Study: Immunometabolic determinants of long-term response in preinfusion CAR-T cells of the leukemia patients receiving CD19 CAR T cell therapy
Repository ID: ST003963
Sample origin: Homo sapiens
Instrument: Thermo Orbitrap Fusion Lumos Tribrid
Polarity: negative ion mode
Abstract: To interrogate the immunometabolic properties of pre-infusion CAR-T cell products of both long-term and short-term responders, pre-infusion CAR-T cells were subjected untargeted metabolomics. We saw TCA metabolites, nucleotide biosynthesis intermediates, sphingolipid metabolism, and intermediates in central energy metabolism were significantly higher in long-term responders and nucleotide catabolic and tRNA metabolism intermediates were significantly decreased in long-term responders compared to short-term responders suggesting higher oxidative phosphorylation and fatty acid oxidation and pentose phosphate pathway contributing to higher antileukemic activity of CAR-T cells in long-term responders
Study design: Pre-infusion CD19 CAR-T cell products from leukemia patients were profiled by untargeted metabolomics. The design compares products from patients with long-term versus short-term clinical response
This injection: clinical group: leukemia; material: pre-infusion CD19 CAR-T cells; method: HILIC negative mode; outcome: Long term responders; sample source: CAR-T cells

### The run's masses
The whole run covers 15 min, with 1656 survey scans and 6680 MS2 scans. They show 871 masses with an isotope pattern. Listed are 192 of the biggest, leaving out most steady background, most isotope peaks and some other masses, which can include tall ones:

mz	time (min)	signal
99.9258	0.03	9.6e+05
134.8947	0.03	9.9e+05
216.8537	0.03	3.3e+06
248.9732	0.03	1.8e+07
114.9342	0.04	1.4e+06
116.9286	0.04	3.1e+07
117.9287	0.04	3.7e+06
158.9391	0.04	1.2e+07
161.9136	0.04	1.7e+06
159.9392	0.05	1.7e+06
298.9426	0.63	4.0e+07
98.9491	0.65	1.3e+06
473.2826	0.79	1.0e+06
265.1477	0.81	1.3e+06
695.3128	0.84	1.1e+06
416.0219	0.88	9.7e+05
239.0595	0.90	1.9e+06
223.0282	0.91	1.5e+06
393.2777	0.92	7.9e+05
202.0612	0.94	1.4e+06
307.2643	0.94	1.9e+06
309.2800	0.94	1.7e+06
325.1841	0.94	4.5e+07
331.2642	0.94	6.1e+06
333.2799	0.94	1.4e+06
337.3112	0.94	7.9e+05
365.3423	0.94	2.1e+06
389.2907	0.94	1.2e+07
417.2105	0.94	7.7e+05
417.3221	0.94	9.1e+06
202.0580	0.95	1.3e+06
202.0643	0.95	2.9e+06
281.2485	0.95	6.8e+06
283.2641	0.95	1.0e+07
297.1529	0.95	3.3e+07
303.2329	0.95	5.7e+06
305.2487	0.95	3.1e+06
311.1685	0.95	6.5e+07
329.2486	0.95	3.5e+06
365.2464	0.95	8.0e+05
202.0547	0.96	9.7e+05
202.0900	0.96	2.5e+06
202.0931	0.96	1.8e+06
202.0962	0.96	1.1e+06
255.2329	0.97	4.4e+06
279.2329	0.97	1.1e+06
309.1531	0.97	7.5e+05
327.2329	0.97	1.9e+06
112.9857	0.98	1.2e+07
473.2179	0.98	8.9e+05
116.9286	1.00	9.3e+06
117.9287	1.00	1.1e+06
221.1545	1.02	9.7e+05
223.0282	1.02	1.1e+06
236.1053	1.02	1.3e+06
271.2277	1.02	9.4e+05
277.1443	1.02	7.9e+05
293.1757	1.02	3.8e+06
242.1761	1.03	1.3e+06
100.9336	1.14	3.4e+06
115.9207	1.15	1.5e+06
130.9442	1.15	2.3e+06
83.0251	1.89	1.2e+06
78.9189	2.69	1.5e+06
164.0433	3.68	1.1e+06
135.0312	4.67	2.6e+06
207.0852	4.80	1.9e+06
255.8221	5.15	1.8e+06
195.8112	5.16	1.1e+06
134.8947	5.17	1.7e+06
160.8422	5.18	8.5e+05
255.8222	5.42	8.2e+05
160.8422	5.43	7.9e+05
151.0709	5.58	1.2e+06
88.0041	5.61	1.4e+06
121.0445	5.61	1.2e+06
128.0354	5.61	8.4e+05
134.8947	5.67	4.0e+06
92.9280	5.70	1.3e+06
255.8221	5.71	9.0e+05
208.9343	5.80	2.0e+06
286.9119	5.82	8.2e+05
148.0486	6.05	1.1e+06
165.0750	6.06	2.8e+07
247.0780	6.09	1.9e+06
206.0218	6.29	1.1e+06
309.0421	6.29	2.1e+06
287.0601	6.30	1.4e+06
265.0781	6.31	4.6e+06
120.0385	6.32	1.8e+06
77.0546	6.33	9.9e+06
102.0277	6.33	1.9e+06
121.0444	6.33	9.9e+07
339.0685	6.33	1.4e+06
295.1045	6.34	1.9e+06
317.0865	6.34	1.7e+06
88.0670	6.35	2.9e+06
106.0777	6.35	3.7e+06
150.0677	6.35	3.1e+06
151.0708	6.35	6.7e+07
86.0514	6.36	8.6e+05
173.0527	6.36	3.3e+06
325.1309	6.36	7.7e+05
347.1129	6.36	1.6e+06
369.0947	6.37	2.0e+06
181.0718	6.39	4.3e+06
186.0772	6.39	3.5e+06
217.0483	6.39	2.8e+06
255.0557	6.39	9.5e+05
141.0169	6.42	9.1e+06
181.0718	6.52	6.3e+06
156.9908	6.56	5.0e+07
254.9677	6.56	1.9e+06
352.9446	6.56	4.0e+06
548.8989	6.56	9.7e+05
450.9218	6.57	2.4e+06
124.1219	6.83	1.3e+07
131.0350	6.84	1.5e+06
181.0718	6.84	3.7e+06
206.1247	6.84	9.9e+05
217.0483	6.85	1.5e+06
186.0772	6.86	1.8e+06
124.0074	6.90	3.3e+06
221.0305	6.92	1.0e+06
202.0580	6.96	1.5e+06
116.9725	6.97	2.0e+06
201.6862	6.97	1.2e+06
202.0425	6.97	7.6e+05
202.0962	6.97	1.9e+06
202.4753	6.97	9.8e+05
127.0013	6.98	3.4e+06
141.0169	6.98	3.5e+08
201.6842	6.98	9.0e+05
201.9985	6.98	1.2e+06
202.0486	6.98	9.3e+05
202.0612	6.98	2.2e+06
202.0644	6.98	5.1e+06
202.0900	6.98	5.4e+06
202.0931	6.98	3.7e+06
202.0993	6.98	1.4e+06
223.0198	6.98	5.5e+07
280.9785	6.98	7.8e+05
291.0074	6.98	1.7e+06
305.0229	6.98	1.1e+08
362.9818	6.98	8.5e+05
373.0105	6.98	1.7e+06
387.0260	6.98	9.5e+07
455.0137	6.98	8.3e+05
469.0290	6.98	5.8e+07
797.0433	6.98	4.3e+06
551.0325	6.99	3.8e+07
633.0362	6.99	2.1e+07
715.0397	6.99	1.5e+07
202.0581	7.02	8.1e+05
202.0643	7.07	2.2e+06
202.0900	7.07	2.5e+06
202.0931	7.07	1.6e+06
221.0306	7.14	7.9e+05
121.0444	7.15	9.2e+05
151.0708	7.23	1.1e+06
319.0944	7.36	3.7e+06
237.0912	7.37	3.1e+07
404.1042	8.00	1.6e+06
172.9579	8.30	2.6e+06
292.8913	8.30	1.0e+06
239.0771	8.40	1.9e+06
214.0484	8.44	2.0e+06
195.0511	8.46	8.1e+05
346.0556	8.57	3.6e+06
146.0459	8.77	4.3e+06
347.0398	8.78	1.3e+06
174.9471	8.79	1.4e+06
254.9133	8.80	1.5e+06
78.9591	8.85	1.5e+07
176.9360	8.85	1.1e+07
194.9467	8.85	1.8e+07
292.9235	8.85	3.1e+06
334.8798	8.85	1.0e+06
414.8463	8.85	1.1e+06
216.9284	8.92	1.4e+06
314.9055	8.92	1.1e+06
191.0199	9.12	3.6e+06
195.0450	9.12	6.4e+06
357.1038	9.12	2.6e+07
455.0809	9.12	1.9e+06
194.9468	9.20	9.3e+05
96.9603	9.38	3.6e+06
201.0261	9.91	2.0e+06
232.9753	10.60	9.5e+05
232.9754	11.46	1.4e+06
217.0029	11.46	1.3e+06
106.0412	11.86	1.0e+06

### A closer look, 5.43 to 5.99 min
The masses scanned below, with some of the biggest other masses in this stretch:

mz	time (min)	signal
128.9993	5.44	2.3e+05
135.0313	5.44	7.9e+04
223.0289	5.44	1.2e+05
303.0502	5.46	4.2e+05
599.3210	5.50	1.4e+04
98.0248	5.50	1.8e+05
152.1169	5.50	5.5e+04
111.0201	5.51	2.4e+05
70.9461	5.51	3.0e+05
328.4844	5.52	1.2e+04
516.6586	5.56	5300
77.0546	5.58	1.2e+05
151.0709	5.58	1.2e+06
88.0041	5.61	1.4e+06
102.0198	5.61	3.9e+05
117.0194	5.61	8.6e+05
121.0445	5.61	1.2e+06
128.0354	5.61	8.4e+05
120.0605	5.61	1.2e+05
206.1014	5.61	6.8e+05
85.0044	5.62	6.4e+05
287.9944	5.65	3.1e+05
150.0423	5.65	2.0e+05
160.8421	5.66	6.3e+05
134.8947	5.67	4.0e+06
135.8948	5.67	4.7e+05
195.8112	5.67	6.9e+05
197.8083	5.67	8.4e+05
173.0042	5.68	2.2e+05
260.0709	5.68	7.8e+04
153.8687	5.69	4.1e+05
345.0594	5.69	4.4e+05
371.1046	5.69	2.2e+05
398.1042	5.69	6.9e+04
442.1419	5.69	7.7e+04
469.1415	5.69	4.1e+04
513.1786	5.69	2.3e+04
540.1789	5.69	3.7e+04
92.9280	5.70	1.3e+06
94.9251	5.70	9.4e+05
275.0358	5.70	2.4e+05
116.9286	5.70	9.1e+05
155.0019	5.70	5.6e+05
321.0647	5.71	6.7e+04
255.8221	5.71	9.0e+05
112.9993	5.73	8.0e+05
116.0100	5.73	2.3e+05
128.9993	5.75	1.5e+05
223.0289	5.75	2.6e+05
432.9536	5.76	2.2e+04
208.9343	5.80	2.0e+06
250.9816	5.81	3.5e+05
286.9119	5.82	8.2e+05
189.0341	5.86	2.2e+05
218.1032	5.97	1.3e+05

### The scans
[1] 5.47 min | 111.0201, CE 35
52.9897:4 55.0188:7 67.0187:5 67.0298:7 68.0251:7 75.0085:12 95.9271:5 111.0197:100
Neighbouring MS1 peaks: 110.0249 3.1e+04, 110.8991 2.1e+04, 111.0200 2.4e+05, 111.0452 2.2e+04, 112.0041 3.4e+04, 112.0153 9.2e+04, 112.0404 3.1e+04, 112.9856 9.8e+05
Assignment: Composition C4H3N2O2-; not identified further.

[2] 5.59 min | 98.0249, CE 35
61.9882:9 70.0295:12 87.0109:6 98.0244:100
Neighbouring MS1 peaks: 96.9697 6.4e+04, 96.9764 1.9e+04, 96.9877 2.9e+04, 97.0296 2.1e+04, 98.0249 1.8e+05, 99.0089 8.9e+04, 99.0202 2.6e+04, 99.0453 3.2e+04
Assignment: Composition C4H4NO2-; not identified further.

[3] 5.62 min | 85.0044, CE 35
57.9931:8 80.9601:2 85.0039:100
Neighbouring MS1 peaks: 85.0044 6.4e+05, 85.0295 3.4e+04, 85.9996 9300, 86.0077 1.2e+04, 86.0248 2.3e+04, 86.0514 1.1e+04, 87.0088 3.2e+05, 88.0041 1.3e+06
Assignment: Likely formula C2H2N2O2 ([M-H]-, ion C2HN2O2-). This scan alone may not settle the call.
Peak formulas, by exact mass:
57.9931 CNO2- loss of HCN
85.0039 precursor
Chance of each structure for C2H2N2O2 [M-H]-:
1,2,5-oxadiazol-3-one, Oc1cnon1 (in silico), p=0.05
1-cyano-N-hydroxyformamide, N#CC(=O)NO, p=0.05
1,2,4-oxadiazol-3-one, O=c1nco[nH]1, p=0.03
something else, p=0.87

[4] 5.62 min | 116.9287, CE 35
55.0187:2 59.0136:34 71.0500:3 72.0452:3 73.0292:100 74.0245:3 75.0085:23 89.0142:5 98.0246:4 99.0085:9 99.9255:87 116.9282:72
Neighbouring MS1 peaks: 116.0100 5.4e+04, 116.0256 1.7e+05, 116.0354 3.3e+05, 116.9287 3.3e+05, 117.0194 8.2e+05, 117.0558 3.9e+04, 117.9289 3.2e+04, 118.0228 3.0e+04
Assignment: Likely inorganic or metal-containing ion. This scan alone may not settle the call. The spectrum may be mixed.

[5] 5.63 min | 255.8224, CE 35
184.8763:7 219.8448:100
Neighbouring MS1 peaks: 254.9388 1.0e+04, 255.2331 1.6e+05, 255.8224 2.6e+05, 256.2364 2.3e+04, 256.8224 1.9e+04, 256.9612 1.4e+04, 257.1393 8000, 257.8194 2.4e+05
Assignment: Likely inorganic or metal-containing ion.

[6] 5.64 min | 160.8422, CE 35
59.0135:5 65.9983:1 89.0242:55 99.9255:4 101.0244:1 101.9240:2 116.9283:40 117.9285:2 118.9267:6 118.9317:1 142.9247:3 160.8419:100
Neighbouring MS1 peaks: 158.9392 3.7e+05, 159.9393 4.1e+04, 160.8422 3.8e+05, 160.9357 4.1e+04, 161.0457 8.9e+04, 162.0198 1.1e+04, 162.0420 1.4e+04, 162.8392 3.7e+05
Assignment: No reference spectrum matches. No formula scored well.

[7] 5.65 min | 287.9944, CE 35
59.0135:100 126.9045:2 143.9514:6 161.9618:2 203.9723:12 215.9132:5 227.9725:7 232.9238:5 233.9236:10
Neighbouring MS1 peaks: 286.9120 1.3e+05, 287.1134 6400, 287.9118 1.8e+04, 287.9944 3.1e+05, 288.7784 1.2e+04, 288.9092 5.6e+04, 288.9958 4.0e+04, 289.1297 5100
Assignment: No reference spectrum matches. Candidate ion formulas, none certain: C8H8N3O5P2- 0.52. The first would be C8H9N3O5P2 as [M-H]-. Assuming C8H8N3O5P2-: assigned product ions: 227.9725 C6H4N3O3P2-, 203.9723 C4H4N3O3P2-, 59.0135 C2H3O2-.

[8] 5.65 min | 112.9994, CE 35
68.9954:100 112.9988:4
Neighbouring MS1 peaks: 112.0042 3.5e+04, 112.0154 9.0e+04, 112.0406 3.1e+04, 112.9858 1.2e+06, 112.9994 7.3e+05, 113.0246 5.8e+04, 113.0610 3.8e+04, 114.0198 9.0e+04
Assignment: Composition C3HN2O3-; not identified further. Some main peaks are unassigned, so the spectrum may be mixed. The spectrum may be mixed.

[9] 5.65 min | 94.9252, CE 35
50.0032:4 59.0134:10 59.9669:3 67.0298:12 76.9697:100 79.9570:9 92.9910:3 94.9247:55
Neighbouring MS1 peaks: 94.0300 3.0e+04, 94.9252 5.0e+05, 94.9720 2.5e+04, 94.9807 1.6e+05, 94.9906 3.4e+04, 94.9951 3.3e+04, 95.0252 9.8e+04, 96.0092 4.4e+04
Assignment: Likely inorganic or metal-containing ion.

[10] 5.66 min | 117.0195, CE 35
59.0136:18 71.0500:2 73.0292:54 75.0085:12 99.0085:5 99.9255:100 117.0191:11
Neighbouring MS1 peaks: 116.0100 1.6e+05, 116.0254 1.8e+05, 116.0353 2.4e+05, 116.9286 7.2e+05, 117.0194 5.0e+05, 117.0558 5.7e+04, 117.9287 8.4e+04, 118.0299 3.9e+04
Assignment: Tentatively Succinic acid, O=C(O)CCC(=O)O (C4H6O4, [M-H]-). The spectrum may be mixed.

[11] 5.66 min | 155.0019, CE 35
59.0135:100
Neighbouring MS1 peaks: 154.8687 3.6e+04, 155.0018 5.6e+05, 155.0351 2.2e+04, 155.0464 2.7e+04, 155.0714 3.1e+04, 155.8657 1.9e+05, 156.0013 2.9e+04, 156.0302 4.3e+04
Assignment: Tentative composition C3H7O5S-. This spectrum alone may not be enough to confirm it.
Peak formulas, by exact mass:
59.0135 C2H3O2- loss of CH4O3S
Chance of each structure for C3H8O5S [M-H]-:
LLQ, O=S(=O)(O)CC(O)CO, p=0.45
2,2-dihydroxypropane-1-sulfonic acid, CC(O)(O)CS(=O)(=O)O, p=0.03
something else, p=0.52

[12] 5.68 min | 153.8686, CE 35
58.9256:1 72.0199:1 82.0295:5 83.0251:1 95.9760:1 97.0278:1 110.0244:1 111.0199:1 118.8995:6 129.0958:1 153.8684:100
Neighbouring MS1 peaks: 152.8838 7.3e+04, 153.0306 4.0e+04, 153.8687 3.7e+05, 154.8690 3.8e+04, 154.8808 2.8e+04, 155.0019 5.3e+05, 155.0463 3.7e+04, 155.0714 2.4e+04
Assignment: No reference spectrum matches. No formula scored well.

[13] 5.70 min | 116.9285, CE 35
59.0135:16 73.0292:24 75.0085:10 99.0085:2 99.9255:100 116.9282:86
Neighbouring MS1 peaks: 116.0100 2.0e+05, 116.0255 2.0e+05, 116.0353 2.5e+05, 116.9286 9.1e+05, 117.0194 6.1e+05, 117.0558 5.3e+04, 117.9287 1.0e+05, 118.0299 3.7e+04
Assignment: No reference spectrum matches. No formula scored well.

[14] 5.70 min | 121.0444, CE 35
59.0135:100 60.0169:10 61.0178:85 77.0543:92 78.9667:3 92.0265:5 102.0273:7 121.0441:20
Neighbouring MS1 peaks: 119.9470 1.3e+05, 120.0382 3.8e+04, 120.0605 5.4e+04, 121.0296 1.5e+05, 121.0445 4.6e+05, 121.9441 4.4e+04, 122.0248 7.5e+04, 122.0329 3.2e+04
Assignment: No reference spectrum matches. No formula scored well. Losses from the precursor: CO2 to 77.0543.

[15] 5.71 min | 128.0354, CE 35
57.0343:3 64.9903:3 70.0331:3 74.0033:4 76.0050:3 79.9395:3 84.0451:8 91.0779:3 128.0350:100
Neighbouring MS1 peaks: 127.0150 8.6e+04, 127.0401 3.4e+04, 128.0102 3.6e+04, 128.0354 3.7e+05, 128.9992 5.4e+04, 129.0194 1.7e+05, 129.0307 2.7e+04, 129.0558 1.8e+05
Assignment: Composition C5H6NO3-; not identified further.

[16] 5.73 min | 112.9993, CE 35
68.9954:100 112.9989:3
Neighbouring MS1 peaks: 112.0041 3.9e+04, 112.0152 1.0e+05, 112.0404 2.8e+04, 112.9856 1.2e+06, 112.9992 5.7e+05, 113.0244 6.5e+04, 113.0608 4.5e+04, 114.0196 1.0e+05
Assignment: Tentative composition C3HN2O3-. This scan alone may not settle the call. Some main peaks are unassigned, so the spectrum may be mixed. The spectrum may be mixed.

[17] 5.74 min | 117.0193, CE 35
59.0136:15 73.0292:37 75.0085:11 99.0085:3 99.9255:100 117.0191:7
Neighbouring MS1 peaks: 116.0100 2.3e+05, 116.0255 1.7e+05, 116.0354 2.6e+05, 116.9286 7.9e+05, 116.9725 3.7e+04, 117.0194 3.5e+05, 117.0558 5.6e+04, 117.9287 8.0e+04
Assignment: Composition C4H5O4-; not identified further. The spectrum may be mixed.

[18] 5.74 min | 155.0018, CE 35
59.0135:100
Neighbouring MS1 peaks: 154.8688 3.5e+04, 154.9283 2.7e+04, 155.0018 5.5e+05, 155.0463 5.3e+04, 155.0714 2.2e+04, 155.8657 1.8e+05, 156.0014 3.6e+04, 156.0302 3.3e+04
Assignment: Tentative composition C3H7O5S-. This spectrum alone may not be enough to confirm it.
Peak formulas, by exact mass:
59.0135 C2H3O2- loss of CH4O3S
Chance of each structure for C3H8O5S [M-H]-:
LLQ, O=S(=O)(O)CC(O)CO, p=0.45
2,2-dihydroxypropane-1-sulfonic acid, CC(O)(O)CS(=O)(=O)O, p=0.03
something else, p=0.52

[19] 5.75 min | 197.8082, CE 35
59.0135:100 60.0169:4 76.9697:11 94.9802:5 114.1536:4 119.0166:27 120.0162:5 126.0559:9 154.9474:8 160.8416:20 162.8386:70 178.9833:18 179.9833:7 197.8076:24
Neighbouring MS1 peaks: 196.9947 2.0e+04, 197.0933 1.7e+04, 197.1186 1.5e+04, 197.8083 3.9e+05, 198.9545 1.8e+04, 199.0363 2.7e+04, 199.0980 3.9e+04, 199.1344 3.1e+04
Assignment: Likely inorganic or metal-containing ion. This scan alone may not settle the call.

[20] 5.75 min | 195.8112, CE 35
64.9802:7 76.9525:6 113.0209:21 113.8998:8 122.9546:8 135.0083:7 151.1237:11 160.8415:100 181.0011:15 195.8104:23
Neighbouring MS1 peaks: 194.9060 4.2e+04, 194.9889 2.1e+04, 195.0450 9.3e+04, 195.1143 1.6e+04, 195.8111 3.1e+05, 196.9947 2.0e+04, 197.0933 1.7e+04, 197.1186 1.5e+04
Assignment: Likely inorganic or metal-containing ion. This scan alone may not settle the call.

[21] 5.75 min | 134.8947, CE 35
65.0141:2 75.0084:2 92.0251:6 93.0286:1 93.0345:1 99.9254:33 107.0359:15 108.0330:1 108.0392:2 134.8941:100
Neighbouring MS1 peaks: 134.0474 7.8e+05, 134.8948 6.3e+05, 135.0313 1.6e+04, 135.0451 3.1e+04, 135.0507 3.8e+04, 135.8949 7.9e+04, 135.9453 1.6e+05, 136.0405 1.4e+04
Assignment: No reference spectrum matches. No formula scored well.

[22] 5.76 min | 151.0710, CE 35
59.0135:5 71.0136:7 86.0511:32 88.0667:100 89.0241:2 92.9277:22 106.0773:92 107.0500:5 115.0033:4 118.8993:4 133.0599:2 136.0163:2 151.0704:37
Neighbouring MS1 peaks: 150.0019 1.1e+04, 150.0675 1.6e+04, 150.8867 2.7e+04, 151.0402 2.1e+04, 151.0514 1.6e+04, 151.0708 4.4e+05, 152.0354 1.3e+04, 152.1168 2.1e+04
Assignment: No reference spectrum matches. No formula scored well. By mass alone: 59.0135 C2H3O2-.

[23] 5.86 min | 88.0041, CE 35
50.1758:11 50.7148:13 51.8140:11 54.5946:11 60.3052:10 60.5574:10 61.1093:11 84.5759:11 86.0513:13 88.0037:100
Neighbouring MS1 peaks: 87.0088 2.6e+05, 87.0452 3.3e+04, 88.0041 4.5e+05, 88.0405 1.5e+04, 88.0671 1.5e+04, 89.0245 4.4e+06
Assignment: Composition C2H2NO3-; not identified further. This scan alone may not settle the call.

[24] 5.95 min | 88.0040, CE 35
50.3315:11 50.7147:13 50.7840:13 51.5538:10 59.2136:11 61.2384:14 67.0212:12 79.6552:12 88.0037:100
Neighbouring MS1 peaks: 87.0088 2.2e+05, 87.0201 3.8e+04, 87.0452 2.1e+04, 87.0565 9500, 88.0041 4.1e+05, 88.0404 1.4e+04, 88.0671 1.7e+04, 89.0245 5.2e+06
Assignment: Composition C2H2NO3-; not identified further. This scan alone may not settle the call.

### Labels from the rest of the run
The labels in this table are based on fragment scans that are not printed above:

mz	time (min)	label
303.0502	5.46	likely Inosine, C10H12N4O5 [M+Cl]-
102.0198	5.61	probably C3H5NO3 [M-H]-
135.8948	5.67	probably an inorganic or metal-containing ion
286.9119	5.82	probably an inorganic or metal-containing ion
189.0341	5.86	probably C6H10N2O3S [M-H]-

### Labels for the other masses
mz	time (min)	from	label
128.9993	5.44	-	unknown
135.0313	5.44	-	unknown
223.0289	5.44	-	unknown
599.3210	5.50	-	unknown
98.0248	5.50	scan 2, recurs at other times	probably C4H4NO2- (perhaps background, or a peak's tail)
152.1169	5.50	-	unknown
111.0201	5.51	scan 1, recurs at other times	probably C4H3N2O2- (perhaps background, or a peak's tail)
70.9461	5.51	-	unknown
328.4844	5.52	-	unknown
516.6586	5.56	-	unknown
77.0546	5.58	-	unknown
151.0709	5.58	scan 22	unknown
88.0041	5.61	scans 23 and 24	probably C2H2NO3-
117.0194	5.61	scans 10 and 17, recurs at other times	tentatively Succinic acid, C4H6O4 [M-H]- (the spectrum may be mixed) (perhaps background, or a peak's tail)
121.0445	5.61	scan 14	unknown
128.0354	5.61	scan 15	probably C5H6NO3-
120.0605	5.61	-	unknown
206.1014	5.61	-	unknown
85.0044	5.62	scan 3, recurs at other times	probably C2H2N2O2 [M-H]- (perhaps background, or a peak's tail)
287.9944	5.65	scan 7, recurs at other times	unknown (perhaps background, or a peak's tail)
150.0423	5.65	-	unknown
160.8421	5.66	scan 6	unknown
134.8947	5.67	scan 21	unknown
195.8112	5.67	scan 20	probably an inorganic or metal-containing ion
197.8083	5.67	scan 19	probably an inorganic or metal-containing ion
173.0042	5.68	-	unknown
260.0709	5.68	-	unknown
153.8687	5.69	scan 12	unknown
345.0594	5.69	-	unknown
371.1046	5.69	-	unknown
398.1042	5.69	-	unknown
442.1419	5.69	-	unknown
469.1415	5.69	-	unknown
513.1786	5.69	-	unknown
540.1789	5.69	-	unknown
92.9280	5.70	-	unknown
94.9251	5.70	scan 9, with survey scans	probably an isotope peak of 92.9280
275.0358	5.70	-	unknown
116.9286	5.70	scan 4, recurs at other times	probably an inorganic or metal-containing ion (perhaps background, or a peak's tail)
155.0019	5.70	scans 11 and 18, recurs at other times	tentatively C3H7O5S- (perhaps background, or a peak's tail)
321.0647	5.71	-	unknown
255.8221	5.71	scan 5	probably an inorganic or metal-containing ion
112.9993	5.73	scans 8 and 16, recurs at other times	probably C3HN2O3- (the spectrum may be mixed) (perhaps background, or a peak's tail)
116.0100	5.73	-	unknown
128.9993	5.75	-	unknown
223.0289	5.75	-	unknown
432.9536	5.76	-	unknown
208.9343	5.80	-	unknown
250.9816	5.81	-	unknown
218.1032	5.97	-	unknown